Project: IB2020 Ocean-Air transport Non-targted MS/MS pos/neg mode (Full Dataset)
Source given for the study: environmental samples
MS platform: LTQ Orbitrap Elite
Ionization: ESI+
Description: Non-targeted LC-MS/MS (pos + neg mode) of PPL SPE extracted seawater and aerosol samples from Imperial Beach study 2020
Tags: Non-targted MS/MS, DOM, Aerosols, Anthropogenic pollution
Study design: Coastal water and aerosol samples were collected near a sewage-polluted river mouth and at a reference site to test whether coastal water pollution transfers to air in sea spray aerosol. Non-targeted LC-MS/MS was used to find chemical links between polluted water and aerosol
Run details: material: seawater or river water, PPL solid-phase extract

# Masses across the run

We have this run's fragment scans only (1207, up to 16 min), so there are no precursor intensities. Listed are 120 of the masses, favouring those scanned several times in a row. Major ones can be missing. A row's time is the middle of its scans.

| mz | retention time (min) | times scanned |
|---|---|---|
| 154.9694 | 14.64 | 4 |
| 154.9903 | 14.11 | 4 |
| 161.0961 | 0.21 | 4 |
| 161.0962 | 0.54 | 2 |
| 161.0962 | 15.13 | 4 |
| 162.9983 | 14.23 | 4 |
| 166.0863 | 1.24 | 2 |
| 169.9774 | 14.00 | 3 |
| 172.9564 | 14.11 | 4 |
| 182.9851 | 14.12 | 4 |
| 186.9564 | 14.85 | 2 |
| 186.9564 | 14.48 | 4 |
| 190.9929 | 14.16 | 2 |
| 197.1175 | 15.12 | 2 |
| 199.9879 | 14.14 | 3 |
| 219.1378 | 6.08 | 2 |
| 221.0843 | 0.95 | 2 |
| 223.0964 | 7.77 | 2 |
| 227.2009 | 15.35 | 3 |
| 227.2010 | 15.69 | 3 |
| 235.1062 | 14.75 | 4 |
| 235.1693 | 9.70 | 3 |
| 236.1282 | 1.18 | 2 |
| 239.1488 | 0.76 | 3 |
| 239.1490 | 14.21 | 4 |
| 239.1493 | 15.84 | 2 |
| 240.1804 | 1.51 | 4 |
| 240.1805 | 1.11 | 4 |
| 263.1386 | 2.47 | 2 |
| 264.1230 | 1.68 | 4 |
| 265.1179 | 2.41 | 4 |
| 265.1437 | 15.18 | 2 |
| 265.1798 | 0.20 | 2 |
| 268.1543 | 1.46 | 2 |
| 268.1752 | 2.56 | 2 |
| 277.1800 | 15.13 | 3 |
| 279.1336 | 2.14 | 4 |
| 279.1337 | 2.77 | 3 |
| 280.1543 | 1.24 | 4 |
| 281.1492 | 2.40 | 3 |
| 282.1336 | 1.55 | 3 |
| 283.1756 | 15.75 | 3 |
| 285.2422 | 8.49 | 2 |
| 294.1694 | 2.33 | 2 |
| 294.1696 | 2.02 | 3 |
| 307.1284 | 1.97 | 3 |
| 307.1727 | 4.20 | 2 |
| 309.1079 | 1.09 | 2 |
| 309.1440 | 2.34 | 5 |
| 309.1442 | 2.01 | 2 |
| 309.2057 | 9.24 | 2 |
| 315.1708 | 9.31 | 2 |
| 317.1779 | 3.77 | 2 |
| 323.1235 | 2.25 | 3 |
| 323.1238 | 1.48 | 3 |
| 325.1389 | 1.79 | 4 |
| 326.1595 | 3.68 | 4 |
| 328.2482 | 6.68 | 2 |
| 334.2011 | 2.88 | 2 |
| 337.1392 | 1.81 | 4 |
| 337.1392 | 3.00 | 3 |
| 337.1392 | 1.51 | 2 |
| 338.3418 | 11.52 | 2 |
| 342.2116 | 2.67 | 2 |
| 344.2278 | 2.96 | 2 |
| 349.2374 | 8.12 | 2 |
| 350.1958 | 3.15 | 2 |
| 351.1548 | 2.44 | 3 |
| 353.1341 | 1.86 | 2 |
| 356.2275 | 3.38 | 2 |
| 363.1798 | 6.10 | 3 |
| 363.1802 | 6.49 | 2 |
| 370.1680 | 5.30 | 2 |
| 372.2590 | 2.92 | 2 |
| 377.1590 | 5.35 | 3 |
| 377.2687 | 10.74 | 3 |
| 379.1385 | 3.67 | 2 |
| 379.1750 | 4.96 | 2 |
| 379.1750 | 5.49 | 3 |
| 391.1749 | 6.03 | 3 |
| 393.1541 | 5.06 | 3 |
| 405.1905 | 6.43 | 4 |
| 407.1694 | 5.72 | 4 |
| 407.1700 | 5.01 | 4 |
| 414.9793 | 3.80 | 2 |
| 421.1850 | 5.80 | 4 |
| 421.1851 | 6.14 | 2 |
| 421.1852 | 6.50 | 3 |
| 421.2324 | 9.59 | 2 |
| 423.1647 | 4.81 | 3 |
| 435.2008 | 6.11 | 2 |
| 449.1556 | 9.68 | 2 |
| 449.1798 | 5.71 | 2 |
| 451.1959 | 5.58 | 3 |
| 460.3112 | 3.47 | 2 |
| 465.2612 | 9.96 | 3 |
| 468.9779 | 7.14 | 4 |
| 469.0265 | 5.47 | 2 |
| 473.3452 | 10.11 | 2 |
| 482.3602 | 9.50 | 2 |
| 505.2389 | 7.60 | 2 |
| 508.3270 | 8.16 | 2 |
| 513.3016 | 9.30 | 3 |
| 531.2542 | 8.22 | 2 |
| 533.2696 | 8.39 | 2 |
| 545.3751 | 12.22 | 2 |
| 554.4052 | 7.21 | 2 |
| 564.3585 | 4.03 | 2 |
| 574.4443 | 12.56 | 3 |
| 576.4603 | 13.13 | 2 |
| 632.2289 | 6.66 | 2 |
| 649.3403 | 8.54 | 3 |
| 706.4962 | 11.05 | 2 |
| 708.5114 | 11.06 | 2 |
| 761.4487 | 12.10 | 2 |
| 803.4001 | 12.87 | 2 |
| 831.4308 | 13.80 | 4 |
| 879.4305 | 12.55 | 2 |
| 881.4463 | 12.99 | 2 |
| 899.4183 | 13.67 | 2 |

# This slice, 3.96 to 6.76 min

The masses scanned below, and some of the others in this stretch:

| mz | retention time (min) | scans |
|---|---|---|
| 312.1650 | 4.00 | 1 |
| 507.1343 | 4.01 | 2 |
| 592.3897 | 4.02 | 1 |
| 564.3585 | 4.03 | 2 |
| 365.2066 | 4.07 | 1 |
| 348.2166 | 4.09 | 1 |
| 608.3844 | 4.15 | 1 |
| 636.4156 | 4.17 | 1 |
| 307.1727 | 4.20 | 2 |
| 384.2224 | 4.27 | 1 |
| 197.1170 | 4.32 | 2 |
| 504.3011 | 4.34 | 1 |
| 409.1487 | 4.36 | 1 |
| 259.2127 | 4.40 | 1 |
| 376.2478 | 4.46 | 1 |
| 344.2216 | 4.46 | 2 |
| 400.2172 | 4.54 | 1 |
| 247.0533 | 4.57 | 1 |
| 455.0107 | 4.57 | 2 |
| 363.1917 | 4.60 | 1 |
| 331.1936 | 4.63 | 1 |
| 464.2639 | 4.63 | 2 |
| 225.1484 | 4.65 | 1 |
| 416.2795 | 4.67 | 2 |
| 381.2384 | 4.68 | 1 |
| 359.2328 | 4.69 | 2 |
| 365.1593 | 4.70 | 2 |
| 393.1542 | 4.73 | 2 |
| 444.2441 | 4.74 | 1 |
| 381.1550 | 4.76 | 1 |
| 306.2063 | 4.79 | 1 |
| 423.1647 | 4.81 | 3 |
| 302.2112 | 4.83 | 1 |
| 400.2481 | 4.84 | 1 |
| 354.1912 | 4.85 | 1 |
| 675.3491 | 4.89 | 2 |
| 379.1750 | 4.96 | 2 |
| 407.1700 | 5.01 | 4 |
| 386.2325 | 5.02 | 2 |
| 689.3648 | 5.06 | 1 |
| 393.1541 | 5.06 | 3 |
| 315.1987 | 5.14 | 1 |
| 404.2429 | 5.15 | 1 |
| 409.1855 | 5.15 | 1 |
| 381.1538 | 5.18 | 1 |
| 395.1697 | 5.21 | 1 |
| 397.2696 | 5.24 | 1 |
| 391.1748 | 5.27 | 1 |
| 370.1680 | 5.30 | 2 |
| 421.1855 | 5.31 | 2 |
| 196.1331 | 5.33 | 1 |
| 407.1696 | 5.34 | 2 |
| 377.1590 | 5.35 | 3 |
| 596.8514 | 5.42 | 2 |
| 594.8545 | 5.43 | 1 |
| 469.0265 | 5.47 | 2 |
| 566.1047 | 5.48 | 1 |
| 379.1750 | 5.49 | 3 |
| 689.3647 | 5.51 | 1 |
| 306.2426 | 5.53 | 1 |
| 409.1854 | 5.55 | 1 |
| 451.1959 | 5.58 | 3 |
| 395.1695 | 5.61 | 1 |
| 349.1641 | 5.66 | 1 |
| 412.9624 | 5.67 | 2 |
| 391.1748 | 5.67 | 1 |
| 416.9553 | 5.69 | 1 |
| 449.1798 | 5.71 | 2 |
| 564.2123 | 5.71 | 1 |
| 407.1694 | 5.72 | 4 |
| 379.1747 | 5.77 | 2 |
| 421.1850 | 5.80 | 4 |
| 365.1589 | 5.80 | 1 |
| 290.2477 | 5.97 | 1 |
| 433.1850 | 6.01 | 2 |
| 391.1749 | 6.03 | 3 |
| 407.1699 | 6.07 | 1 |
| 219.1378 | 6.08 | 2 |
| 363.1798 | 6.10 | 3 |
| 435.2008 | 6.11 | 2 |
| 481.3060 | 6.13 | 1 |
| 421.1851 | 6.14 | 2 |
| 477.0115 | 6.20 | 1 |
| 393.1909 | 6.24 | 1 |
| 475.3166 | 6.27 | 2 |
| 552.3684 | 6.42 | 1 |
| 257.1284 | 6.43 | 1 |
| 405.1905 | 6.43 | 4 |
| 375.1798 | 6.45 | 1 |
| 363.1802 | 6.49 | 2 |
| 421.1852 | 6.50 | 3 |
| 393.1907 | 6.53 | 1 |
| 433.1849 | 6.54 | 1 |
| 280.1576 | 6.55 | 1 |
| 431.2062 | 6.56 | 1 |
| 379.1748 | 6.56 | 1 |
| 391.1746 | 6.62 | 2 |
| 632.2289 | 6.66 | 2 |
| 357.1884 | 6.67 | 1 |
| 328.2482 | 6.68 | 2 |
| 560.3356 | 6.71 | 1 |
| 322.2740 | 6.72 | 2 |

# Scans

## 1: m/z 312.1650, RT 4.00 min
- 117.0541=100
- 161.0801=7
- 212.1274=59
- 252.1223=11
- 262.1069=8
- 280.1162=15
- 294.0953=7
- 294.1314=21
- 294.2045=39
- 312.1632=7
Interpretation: Composition C12H26NO8+; not identified further. A better scan would help confirm this.
Peak formulas, by exact mass: 117.0541: C5H9O3+ (C7H17NO5 lost); 161.0801: C7H13O4+ (C5H13NO4 lost); 212.1274: C11H18NO3+; 312.1632: C12H26NO8+ (precursor)

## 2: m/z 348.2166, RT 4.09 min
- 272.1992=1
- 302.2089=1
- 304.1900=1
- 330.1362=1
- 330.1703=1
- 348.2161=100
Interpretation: Composition C20H30NO4+; not identified further.
Peak formulas, by exact mass: 272.1992: C18H26NO+ (C2H4O3 lost); 304.1900: C18H26NO3+ (C2H4O lost); 348.2161: C20H30NO4+ (precursor)

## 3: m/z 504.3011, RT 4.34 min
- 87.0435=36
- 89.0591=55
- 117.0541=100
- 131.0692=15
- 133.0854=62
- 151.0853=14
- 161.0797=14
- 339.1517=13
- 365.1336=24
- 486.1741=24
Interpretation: Ion C21H46NO12+, likely [M+NH4]+ of C21H42O12; structure open.
Peak formulas, by exact mass: 87.0435: C4H7O2+; 89.0591: C4H9O2+; 117.0541: C5H9O3+; 131.0692: C6H11O3+; 133.0854: C6H13O3+; 161.0797: C7H13O4+
Structure candidates for C21H42O12 [M+NH4]+, most likely first: COC(=O)COCCOCCOCCOCCOCCOCCOCCOCCOCCO (31%); O=C(O)CCOCCOCCOCCOCCOCCOCCOCCOCCOCCO (18%); none of these (51%)

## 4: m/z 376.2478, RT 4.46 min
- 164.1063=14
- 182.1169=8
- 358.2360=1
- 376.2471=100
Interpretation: Composition C22H34NO4+; not identified further.
Peak formulas, by exact mass: 164.1063: C10H14NO+; 182.1169: C10H16NO2+ (C12H18O2 lost); 358.2360: C22H32NO3+ (H2O lost); 376.2471: C22H34NO4+ (precursor)

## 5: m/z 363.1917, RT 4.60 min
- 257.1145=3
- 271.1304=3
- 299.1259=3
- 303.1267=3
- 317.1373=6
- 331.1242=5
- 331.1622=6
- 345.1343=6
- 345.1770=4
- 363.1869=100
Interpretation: No annotation.

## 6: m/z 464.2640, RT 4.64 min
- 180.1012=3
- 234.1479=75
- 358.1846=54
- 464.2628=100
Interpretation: Ion formula probably C25H38NO7+.
Peak formulas, by exact mass: 180.1012: C10H14NO2+; 234.1479: C14H20NO2+; 358.1846: C17H28NO7+ (C8H10 lost); 464.2628: C25H38NO7+ (precursor)

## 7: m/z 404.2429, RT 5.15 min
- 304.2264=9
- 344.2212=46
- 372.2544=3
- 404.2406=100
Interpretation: Composition C23H34NO5+; not identified further.
Peak formulas, by exact mass: 304.2264: C19H30NO2+ (C4H4O3 lost); 344.2212: C21H30NO3+ (C2H4O2 lost); 404.2406: C23H34NO5+ (precursor)

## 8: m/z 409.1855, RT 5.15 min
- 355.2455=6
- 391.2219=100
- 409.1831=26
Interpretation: Ion formula probably C21H29O8+. A better scan would help confirm this.

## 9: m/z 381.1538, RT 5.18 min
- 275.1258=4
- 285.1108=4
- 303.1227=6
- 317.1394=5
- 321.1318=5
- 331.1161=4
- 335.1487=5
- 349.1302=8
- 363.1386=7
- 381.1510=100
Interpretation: Composition C19H25O8+; not identified further. A better scan would help confirm this.

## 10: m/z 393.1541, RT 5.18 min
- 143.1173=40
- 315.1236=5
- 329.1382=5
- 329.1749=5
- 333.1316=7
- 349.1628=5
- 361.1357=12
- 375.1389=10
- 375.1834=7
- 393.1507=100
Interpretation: Ion formula probably C20H25O8+. A better scan would help confirm this.

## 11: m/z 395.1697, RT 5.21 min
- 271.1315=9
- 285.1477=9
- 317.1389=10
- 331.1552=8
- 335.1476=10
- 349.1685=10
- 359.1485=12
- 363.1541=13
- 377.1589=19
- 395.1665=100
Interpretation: Ion C20H27O8+, likely [M+H]+ of C20H26O8; structure open.
Peak formulas, by exact mass: 271.1315: C17H19O3+ (C3H8O5 lost); 285.1477: C18H21O3+ (C2H6O5 lost); 335.1476: C18H23O6+ (C2H4O2 lost); 359.1485: C20H23O6+ (2 H2O lost); 377.1589: C20H25O7+ (H2O lost); 395.1665: C20H27O8+ (precursor)

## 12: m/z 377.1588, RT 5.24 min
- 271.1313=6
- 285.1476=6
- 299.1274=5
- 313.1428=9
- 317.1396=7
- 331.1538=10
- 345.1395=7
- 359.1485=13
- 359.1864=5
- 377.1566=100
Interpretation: Ion C20H25O7+, likely [M+H]+ of C20H24O7; structure open.
Peak formulas, by exact mass: 271.1313: C17H19O3+ (C3H6O4 lost); 285.1476: C18H21O3+ (C2H4O4 lost); 299.1274: C18H19O4+ (C2H6O3 lost); 313.1428: C19H21O4+ (CH2O2 + H2O lost); 359.1485: C20H23O6+ (H2O lost); 377.1566: C20H25O7+ (precursor)

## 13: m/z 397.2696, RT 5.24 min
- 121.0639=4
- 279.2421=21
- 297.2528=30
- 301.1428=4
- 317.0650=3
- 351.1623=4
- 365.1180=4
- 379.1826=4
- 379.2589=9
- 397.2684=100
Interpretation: Ion formula probably C21H37N2O5+.
Peak formulas, by exact mass: 121.0639: C8H9O+; 279.2421: C17H31N2O+ (C4H6O4 lost); 297.2528: C17H33N2O2+ (C4H4O3 lost); 397.2684: C21H37N2O5+ (precursor)

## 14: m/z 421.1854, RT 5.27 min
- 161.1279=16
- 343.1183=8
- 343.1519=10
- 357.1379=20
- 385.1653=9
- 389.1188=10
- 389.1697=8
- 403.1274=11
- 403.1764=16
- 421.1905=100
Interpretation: By mass alone: 161.1279 C7H17N2O2+.

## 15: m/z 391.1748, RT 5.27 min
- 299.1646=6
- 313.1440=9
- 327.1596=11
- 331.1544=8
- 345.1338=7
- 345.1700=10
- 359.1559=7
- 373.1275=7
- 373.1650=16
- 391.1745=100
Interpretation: Composition C21H27O7+; not identified further. A better scan would help confirm this.

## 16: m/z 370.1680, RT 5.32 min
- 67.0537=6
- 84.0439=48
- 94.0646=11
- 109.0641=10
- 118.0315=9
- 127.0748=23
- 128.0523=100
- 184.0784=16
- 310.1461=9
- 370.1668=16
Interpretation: Ion C18H28NO5S+, likely [M+H]+ of C18H27NO5S; structure open.
Peak formulas, by exact mass: 67.0537: C5H7+; 84.0439: C4H6NO+; 94.0646: C6H8N+; 109.0641: C7H9O+; 118.0315: C4H8NOS+; 127.0748: C7H11O2+; 128.0523: C6H10NS+; 184.0784: C9H14NOS+ (C9H14O4 lost); 310.1461: C16H24NO3S+ (C2H4O2 lost); 370.1668: C18H28NO5S+ (precursor)

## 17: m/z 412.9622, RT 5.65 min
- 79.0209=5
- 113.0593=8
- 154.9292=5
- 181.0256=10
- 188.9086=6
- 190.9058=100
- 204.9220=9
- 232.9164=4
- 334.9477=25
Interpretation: Likely inorganic or metal-containing ion.

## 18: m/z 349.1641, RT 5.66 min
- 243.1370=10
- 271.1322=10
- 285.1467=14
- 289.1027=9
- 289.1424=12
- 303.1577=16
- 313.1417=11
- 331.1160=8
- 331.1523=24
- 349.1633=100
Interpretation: Ion C19H25O6+, likely [M+H]+ of C19H24O6; structure open.
Peak formulas, by exact mass: 243.1370: C16H19O2+ (C3H6O4 lost); 271.1322: C17H19O3+ (C2H6O3 lost); 285.1467: C18H21O3+ (CH2O2 + H2O lost); 289.1424: C17H21O4+ (C2H4O2 lost); 303.1577: C18H23O4+ (CH2O2 lost); 313.1417: C19H21O4+ (2 H2O lost); 331.1523: C19H23O5+ (H2O lost); 349.1633: C19H25O6+ (precursor)

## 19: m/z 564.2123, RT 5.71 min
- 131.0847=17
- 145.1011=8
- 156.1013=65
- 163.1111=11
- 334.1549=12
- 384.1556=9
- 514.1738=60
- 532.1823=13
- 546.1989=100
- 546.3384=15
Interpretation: Best formula C23H27F2N9O6 as [M+H]+; not identified further.
Peak formulas, by exact mass: 131.0847: C10H11+; 156.1013: C8H14NO2+; 163.1111: C11H15O+; 514.1738: C22H22F2N9O4+; 532.1823: C22H24F2N9O5+ (CH4O lost); 546.1989: C23H26F2N9O5+ (H2O lost)

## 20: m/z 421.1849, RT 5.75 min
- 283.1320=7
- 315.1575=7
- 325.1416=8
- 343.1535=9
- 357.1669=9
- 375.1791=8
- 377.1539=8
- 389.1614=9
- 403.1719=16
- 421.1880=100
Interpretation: Mass differences fit H2O to 403.1719, CH2O2 + H2O to 357.1669.

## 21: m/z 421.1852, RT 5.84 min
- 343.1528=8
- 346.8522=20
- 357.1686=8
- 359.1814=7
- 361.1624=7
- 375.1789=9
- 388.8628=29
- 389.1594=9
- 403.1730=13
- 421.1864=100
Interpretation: Mass differences fit H2O to 403.1730, CH2O2 to 375.1789, C2H4O2 to 361.1624, CH2O2 + H2O to 357.1686.

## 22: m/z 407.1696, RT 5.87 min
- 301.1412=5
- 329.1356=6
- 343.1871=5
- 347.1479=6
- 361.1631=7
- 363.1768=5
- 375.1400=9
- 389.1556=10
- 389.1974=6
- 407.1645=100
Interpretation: Mass differences fit CH2O2 to 361.1631, C2H4O2 to 347.1479.

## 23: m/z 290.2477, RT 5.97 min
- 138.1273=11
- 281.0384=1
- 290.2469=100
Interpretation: Composition C19H32NO+; not identified further.
Peak formulas, by exact mass: 138.1273: C9H16N+ (C10H16O lost); 290.2469: C19H32NO+ (precursor)

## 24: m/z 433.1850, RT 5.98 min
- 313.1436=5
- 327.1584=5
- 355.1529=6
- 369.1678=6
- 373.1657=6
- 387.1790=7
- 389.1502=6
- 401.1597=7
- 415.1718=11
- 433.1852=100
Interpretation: Ion C23H29O8+, likely [M+H]+ of C23H28O8; structure open.
Peak formulas, by exact mass: 327.1584: C20H23O4+ (C3H6O4 lost); 355.1529: C21H23O5+ (C2H6O3 lost); 369.1678: C22H25O5+ (CH2O2 + H2O lost); 387.1790: C22H27O6+ (CH2O2 lost); 415.1718: C23H27O7+ (H2O lost); 433.1852: C23H29O8+ (precursor)

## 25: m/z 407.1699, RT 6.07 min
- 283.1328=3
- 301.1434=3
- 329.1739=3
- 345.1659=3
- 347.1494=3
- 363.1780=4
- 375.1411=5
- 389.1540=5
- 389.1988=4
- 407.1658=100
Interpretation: Composition C21H27O8+; not identified further.

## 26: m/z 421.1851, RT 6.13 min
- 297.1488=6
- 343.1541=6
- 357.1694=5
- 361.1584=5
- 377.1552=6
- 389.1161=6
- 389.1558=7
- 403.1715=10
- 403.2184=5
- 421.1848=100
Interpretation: Composition C22H29O8+; not identified further. A better scan would help confirm this.

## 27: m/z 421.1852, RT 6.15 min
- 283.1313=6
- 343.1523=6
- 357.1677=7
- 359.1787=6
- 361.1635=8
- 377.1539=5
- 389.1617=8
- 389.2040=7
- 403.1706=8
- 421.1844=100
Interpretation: Ion C22H29O8+, likely [M+H]+ of C22H28O8; structure open.
Peak formulas, by exact mass: 283.1313: C18H19O3+ (C4H10O5 lost); 343.1523: C20H23O5+ (C2H6O3 lost); 357.1677: C21H25O5+ (CH2O2 + H2O lost); 361.1635: C20H25O6+ (C2H4O2 lost); 421.1844: C22H29O8+ (precursor)

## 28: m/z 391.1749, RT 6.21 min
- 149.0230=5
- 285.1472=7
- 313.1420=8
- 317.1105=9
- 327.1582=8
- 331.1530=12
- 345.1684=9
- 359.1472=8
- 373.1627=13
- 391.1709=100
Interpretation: Mass differences fit H2O to 373.1627, CH4O to 359.1472, CH2O2 to 345.1684, C2H4O2 to 331.1530.

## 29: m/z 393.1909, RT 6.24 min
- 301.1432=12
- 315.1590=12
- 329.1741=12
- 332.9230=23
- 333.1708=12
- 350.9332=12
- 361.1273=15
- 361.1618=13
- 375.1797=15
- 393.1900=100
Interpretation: Ion C21H29O7+, likely [M+H]+ of C21H28O7; structure open.

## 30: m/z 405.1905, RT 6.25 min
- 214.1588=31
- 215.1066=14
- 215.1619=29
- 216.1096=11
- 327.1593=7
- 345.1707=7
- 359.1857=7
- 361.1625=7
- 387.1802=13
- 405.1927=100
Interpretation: Not annotated.

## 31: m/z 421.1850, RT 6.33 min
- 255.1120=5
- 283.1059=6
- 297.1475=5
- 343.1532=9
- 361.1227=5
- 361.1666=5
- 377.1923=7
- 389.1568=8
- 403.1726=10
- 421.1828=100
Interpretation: Composition C22H29O8+; not identified further.
Peak formulas, by exact mass: 297.1475: C19H21O3+ (C3H8O5 lost); 343.1532: C20H23O5+ (C2H6O3 lost); 389.1568: C21H25O7+ (CH4O lost); 403.1726: C22H27O7+ (H2O lost); 421.1828: C22H29O8+ (precursor)

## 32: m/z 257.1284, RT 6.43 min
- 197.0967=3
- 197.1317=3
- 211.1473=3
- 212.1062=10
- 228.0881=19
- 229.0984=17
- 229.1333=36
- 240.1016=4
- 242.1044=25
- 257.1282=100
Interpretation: Composition C15H17N2O2+; not identified further.
Peak formulas, by exact mass: 212.1062: C14H14NO+ (CH3NO lost); 228.0881: C13H12N2O2+•; 229.1333: C14H17N2O+ (CO lost); 240.1016: C15H14NO2+ (NH3 lost); 242.1044: C14H14N2O2+•; 257.1282: C15H17N2O2+ (precursor)

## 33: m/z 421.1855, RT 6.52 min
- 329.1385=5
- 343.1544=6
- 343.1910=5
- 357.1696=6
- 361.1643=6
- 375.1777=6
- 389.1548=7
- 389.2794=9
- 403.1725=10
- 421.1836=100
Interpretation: Composition C22H29O8+; not identified further.

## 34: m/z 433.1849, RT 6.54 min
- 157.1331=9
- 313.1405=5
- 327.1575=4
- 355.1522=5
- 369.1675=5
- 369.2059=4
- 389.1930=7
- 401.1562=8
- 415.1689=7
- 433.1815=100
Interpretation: Ion C23H29O8+, likely [M+H]+ of C23H28O8; structure open. A better scan would help confirm this.
Peak formulas, by exact mass: 327.1575: C20H23O4+ (C3H6O4 lost); 355.1522: C21H23O5+ (C2H6O3 lost); 369.1675: C22H25O5+ (CH2O2 + H2O lost); 389.1930: C22H29O6+ (CO2 lost); 401.1562: C22H25O7+ (CH4O lost); 433.1815: C23H29O8+ (precursor)
Structure candidates for C23H28O8 [M+H]+, most likely first: Salvinorin A, COC(=O)C1CC(OC(C)=O)C(=O)C2C1(C)CCC1C(=O)OC(c3ccoc3)CC12C (29%); none of these (71%)

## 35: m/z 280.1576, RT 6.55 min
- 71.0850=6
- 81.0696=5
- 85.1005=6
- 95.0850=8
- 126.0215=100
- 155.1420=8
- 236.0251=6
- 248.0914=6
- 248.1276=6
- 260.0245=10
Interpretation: [M+H]+ of C12H25NO4S; best candidate, uncertain: Tau-C10:0, CCCCCCCCCC(=O)NCCS(=O)(=O)O.
Peak formulas, by exact mass: 71.0850: C5H11+; 81.0696: C6H9+; 85.1005: C6H13+ (C6H13NO4S lost); 95.0850: C7H11+; 126.0215: C2H8NO3S+ (C10H18O lost); 155.1420: C10H19O+ (C2H7NO3S lost)
Structure candidates for C12H25NO4S [M+H]+, most likely first: Tau-C10:0, CCCCCCCCCC(=O)NCCS(=O)(=O)O (55%); none of these (45%)

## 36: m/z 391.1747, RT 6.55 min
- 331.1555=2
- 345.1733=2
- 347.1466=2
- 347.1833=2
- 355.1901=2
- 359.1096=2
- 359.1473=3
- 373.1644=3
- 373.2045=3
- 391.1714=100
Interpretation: Ion C21H27O7+, likely [M+H]+ of C21H26O7; structure open.

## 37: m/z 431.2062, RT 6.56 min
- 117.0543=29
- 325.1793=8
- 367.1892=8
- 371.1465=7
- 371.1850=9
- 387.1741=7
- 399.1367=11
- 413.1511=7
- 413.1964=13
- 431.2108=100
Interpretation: Mass differences fit CH2O2 + H2O to 367.1892. By mass alone: 117.0543 C5H9O3+.

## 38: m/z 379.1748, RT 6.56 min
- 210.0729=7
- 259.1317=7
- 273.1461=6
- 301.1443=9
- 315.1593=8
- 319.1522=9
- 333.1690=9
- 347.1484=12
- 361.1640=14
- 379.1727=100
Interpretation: Ion C20H27O7+, likely [M+H]+ of C20H26O7; structure open.
Peak formulas, by exact mass: 259.1317: C16H19O3+ (C4H8O4 lost); 319.1522: C18H23O5+ (C2H4O2 lost); 333.1690: C19H25O5+ (CH2O2 lost); 347.1484: C19H23O6+ (CH4O lost); 361.1640: C20H25O6+ (H2O lost); 379.1727: C20H27O7+ (precursor)

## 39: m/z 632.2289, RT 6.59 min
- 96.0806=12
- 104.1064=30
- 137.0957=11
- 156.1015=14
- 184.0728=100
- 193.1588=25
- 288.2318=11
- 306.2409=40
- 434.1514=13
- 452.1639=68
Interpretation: Mass differences fit C6H12O6 to 452.1639. By mass alone: 156.1015 C8H14NO2+, 137.0957 C9H13O+, 104.1064 C5H14NO+, 96.0806 C6H10N+.

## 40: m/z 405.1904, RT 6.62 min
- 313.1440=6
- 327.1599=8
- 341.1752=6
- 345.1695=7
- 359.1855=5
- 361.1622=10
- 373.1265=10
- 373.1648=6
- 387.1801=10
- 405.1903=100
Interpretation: Ion C22H29O7+, likely [M+H]+ of C22H28O7; structure open.

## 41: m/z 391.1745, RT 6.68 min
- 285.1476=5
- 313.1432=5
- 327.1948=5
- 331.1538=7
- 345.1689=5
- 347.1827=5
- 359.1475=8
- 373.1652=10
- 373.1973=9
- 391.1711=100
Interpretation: Ion C21H27O7+, likely [M+H]+ of C21H26O7; structure open.
Peak formulas, by exact mass: 285.1476: C18H21O3+ (C3H6O4 lost); 313.1432: C19H21O4+ (C2H6O3 lost); 345.1689: C20H25O5+ (CH2O2 lost); 347.1827: C20H27O5+ (CO2 lost); 359.1475: C20H23O6+ (CH4O lost); 391.1711: C21H27O7+ (precursor)
Structure candidates for C21H26O7 [M+H]+, most likely first: Salvinorin B, COC(=O)C1CC(O)C(=O)C2C1(C)CCC1C(=O)OC(c3ccoc3)CC12C (24%); none of these (76%)

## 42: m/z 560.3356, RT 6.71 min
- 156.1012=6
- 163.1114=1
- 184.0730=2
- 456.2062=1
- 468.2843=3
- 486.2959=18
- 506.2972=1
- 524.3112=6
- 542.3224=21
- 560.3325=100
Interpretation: Formula candidates: C28H51NO8P+ 0.81. If right, neutral C28H50NO8P, [M+H]+. Assuming C28H51NO8P+: assigned ions: 542.3224 C28H49NO7P+, 524.3112 C28H47NO6P+, 486.2959 C25H45NO6P+, 468.2843 C25H43NO5P+, 184.0730 C5H15NO4P+, 163.1114 C11H15O+, 156.1012 C8H14NO2+. Mass differences fit H2O to 542.3224, 2 H2O to 524.3112.

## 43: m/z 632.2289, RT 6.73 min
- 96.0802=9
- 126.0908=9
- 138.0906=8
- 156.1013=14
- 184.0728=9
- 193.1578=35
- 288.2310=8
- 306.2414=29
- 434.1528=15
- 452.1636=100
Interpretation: Formula candidates: C38H34NO8+ 0.20. Mass differences fit C6H12O6 to 452.1636. By mass alone: 156.1013 C8H14NO2+, 138.0906 C8H12NO+, 126.0908 C7H12NO+, 96.0802 C6H10N+.

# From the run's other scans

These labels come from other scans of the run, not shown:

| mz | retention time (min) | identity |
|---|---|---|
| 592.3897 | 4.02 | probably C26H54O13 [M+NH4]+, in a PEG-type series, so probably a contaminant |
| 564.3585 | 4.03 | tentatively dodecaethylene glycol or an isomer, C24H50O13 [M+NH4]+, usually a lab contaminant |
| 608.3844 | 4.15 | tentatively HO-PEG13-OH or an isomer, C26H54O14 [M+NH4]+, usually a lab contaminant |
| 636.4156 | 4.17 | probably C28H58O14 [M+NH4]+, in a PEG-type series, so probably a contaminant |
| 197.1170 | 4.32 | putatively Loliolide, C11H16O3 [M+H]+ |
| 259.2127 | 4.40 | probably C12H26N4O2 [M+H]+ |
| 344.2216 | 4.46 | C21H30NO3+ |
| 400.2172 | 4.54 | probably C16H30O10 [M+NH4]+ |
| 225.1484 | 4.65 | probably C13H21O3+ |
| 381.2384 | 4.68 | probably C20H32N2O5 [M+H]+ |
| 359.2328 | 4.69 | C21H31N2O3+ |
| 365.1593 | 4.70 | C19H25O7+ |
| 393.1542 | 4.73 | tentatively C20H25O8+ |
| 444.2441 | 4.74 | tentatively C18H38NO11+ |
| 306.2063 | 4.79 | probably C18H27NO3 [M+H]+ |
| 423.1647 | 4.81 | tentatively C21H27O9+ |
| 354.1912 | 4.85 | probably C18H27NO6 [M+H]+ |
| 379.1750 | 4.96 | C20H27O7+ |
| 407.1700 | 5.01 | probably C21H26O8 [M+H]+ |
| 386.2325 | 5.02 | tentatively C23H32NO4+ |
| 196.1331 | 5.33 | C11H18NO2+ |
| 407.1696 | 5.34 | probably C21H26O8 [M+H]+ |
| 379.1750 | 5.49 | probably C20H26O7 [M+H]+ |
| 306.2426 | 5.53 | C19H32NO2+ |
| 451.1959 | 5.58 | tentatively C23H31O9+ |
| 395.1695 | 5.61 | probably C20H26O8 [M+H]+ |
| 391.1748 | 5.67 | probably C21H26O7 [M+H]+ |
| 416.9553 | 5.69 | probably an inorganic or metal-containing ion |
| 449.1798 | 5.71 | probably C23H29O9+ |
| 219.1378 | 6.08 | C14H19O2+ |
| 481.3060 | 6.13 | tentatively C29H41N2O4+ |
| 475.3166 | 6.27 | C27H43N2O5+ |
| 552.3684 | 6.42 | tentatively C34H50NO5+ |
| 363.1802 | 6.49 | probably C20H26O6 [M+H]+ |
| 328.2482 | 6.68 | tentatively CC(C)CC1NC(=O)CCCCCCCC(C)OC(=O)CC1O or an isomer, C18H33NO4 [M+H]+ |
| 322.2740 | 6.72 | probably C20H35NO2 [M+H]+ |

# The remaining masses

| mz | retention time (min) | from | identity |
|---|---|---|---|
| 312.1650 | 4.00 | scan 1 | probably C12H26NO8+ |
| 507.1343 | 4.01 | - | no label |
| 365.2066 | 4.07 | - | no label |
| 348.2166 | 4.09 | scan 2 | C20H30NO4+ |
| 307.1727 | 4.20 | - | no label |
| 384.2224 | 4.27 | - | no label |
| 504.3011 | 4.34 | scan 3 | probably C21H42O12 [M+NH4]+ |
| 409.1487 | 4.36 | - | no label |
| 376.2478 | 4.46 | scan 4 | C22H34NO4+ |
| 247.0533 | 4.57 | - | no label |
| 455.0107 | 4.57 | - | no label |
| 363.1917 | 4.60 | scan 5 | no label |
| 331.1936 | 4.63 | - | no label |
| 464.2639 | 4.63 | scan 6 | tentatively C25H38NO7+ |
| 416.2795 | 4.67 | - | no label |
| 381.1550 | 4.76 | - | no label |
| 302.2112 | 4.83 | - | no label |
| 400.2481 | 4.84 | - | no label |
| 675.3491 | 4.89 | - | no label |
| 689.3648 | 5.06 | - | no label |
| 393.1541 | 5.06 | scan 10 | tentatively C20H25O8+ |
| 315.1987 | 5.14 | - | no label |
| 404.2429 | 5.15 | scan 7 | C23H34NO5+ |
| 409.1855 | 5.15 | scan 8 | tentatively C21H29O8+ |
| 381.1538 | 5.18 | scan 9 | probably C19H25O8+ |
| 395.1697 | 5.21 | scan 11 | probably C20H26O8 [M+H]+ |
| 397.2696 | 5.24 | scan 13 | tentatively C21H37N2O5+ |
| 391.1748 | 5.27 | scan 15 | probably C21H27O7+ |
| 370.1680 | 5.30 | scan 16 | probably C18H27NO5S [M+H]+ |
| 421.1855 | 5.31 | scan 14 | no label |
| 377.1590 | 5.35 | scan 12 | probably C20H24O7 [M+H]+ |
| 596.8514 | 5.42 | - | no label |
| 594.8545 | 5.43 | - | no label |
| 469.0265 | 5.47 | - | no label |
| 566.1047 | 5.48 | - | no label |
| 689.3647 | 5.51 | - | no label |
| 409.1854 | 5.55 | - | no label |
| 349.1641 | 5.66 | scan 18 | probably C19H24O6 [M+H]+ |
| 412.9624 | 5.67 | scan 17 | probably an inorganic or metal-containing ion |
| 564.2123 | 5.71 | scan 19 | probably C23H27F2N9O6 [M+H]+ |
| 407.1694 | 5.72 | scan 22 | no label |
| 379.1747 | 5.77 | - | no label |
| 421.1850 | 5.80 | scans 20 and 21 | no label |
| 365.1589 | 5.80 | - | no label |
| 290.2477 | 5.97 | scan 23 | C19H32NO+ |
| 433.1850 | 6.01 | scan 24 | probably C23H28O8 [M+H]+ |
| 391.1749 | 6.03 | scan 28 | no label |
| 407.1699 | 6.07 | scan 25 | probably C21H27O8+ |
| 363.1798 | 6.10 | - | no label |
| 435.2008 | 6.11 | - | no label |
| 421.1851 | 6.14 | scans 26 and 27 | probably C22H28O8 [M+H]+ |
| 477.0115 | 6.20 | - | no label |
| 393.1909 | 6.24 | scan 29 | probably C21H28O7 [M+H]+ |
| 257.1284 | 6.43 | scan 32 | C15H17N2O2+ |
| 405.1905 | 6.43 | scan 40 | probably C22H28O7 [M+H]+ |
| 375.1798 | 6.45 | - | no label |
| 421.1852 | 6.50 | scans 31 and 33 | C22H29O8+ |
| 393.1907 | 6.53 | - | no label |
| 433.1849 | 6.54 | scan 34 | probably C23H28O8 [M+H]+ |
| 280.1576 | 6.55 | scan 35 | tentatively Tau-C10:0, C12H25NO4S [M+H]+ |
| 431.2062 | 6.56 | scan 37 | no label |
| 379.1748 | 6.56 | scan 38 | probably C20H26O7 [M+H]+ |
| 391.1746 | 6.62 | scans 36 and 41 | probably C21H26O7 [M+H]+ |
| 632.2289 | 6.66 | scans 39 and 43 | no label |
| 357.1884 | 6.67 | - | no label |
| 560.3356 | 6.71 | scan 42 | no label |